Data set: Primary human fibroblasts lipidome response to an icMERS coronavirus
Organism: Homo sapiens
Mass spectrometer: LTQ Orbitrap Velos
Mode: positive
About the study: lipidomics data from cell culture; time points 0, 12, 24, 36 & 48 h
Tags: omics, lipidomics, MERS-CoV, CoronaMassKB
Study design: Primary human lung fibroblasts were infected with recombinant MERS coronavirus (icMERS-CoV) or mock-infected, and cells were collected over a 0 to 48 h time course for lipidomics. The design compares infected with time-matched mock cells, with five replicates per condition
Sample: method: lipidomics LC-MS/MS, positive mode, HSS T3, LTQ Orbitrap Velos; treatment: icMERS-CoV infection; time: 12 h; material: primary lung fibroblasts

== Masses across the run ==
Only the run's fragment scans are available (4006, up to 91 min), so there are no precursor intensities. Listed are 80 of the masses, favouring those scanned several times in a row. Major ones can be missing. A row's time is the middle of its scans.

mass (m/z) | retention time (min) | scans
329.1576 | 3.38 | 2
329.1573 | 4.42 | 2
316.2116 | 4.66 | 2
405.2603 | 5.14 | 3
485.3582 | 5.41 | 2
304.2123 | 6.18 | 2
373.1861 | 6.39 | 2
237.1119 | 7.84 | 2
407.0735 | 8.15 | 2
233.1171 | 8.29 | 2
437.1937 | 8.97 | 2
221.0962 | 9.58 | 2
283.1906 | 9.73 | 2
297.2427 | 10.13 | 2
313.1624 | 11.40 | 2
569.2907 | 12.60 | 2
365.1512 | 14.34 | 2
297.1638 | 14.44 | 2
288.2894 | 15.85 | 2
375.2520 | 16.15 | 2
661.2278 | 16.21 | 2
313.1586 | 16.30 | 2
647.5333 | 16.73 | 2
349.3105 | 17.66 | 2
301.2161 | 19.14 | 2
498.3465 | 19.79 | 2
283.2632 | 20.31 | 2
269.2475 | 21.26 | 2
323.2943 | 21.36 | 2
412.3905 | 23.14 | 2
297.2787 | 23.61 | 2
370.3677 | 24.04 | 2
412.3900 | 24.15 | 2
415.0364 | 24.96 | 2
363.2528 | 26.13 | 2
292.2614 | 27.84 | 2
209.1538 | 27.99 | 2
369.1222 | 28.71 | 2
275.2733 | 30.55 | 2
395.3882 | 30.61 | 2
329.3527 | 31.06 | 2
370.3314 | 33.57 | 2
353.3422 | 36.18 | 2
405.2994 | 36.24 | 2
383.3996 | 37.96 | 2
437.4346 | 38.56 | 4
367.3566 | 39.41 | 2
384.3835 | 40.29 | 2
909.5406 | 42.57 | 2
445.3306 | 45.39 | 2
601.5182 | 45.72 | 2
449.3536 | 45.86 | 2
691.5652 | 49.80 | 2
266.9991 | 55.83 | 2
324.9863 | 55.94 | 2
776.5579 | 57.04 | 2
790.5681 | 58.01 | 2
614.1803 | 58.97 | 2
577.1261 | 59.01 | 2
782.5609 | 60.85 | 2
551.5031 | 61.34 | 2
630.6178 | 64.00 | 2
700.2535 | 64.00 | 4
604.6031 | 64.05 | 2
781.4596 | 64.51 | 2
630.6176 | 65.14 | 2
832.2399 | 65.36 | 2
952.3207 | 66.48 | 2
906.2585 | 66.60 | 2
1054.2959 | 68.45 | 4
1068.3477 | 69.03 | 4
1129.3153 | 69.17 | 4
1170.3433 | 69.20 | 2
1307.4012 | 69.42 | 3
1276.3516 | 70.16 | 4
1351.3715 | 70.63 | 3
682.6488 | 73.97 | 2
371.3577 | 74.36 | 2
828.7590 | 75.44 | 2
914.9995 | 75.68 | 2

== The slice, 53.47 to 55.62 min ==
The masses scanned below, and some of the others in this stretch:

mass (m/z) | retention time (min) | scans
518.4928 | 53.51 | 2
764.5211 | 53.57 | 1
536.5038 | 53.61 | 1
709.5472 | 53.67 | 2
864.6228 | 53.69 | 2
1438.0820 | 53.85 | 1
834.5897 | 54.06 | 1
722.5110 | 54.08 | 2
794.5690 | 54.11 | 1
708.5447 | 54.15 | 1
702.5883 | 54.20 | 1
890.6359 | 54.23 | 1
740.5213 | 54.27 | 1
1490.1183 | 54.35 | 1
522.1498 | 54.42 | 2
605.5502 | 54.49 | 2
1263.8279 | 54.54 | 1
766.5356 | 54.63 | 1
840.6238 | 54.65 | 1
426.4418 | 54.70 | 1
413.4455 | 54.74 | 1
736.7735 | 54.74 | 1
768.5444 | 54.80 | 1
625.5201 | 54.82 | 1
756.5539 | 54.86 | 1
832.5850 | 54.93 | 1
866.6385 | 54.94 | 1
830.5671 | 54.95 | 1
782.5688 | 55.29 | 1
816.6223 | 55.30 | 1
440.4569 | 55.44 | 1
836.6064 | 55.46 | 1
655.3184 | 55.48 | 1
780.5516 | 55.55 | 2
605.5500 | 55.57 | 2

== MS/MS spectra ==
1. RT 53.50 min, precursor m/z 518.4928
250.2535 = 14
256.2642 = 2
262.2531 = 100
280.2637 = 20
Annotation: Ion formula C34H64NO2+; adduct and structure open. Class: Sphingolipids.

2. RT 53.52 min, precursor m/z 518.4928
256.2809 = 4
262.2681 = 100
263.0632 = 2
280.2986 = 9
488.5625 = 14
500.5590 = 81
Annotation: Ion formula C34H64NO2+; adduct and structure open. A better scan would help confirm this.

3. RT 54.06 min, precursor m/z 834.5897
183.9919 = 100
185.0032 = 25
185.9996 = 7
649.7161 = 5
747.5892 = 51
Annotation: Tentatively the lipid PC 40:7 (C48H82NO8P, [M+H]+). What was isolated is the M+2 isotope of that ion.

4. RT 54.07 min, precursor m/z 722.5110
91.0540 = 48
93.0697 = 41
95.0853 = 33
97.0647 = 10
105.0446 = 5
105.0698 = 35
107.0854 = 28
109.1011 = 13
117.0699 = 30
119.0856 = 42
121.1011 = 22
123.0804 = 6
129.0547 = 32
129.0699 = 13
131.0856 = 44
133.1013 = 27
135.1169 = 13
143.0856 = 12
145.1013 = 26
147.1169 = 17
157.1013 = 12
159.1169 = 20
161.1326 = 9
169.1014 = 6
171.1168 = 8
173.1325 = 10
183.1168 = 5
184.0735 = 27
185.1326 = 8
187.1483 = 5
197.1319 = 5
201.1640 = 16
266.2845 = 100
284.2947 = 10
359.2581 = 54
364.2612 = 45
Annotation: C41H72NO7P, seen as [M+H]+: PE O-36:6. (ether phosphatidylethanolamine)

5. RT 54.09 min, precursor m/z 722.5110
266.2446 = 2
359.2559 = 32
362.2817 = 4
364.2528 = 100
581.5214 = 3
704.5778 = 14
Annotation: Ion formula probably C41H73NO7P+. Class: Glycerophospholipids.

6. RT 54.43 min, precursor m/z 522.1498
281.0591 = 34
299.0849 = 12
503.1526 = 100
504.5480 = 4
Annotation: Likely siloxane background ion. A better scan would help confirm this.

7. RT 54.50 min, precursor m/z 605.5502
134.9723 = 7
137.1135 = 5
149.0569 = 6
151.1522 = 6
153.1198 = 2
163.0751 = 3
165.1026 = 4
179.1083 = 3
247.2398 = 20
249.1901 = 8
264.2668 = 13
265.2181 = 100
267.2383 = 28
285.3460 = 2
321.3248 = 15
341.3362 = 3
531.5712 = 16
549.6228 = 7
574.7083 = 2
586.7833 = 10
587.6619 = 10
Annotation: Ion formula probably C39H73O4+.

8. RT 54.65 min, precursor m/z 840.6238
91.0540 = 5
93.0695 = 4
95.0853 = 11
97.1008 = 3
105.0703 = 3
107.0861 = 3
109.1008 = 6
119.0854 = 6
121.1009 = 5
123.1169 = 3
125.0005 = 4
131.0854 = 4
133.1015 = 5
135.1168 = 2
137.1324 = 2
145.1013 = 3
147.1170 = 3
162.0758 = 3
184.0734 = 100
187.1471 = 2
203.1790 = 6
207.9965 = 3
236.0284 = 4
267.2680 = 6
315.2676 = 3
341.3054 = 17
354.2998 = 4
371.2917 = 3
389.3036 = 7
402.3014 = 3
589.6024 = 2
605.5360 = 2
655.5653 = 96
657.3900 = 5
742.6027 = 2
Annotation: Low-mass fragments fit 121.1009 C9H13+, 119.0854 C9H11+, 109.1008 C8H13+, 95.0853 C7H11+. No confident formula. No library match.

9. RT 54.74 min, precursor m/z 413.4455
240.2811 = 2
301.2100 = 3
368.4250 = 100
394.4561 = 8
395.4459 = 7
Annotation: Precursor loses CH3NO to 368.4250. Candidate ion formulas, none certain: C26H57N2O+ 0.29. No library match.

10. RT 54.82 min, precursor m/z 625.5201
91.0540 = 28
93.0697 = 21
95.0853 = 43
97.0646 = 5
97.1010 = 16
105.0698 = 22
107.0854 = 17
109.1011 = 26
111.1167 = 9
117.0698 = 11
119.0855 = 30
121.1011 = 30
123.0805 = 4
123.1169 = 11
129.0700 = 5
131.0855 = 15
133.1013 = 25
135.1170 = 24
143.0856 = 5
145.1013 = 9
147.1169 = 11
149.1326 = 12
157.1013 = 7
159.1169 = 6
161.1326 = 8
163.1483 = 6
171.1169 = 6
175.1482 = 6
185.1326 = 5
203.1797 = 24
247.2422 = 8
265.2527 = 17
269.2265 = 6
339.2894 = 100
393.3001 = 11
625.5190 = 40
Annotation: Likely formula C41H70O5 ([M+H-H2O]+, ion C41H69O4+). Class: Glycerolipids.

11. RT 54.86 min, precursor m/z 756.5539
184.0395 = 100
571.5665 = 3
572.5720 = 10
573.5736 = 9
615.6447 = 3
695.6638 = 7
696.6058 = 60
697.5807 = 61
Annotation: Likely formula C42H78NO8P ([M+H]+, ion C42H79NO8P+).

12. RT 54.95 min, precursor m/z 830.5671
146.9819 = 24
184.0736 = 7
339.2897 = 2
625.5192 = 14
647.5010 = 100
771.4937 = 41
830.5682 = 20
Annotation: Precursor loses C3H9N to 771.4937. Likely formula C46H82NO8P ([M+Na]+, ion C46H82NNaO8P+). Class: Glycerophospholipids.

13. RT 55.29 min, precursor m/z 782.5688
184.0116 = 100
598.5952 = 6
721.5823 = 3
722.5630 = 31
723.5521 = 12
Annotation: Ion formula probably C44H81NO8P+. A better scan would help confirm this.

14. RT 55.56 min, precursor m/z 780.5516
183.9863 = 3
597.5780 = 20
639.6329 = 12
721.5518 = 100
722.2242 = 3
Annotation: Likely formula C42H80NO8P ([M+Na]+, ion C42H80NNaO8P+). Class: Glycerophospholipids. A better scan would help confirm this.

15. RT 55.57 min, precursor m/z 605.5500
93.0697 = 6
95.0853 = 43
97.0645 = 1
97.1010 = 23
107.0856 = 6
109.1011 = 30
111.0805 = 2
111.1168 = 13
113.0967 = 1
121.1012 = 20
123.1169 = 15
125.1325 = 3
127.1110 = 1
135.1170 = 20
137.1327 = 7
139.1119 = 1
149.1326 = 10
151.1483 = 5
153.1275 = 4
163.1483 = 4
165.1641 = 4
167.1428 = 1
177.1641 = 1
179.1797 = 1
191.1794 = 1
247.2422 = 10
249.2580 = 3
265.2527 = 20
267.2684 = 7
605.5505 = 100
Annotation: Fragments: 265.2527 C18H33O+, 109.1011 C8H13+, 97.1010 C7H13+, 95.0853 C7H11+. Likely formula C39H74O5 ([M+H-H2O]+, ion C39H73O4+). Class: Glycerolipids.

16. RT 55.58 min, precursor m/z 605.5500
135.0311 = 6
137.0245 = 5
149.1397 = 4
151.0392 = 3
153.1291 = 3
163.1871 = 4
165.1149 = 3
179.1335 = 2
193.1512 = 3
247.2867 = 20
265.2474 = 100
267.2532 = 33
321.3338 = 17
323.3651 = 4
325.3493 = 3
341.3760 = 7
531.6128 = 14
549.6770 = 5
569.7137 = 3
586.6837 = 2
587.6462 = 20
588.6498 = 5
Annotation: Ion formula probably C39H73O4+.

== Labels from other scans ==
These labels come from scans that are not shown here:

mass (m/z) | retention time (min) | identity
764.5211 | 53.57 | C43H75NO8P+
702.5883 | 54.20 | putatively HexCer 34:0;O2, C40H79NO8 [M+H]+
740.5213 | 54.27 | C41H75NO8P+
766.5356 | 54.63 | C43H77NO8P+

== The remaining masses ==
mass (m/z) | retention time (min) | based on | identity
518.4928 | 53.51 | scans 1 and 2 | C34H64NO2+
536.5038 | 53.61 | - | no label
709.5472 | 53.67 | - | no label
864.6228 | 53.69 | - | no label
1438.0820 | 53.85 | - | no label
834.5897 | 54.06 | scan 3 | perhaps an isotope peak of C48H83NO8P+
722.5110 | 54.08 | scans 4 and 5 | putatively PE O-36:6, C41H72NO7P [M+H]+
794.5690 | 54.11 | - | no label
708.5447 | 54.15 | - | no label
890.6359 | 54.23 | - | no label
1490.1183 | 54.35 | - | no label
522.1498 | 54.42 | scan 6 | probably a siloxane background ion
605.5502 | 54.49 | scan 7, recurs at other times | tentatively C39H73O4+ (perhaps background, or a peak's tail)
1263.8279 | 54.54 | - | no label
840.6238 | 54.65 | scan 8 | no label
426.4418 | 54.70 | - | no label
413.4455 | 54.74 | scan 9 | no label
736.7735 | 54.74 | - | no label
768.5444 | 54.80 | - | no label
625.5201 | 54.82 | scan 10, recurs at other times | probably C41H70O5 [M+H-H2O]+ (perhaps background, or a peak's tail)
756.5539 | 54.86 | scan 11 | probably C42H78NO8P [M+H]+
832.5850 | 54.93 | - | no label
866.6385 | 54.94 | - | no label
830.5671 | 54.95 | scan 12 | probably C46H82NO8P [M+Na]+
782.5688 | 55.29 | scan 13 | tentatively C44H81NO8P+
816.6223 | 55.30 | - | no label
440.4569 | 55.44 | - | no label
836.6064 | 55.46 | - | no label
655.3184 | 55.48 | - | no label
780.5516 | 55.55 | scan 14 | probably C42H80NO8P [M+Na]+
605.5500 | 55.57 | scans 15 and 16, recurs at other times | probably C39H74O5 [M+H-H2O]+ (perhaps background, or a peak's tail)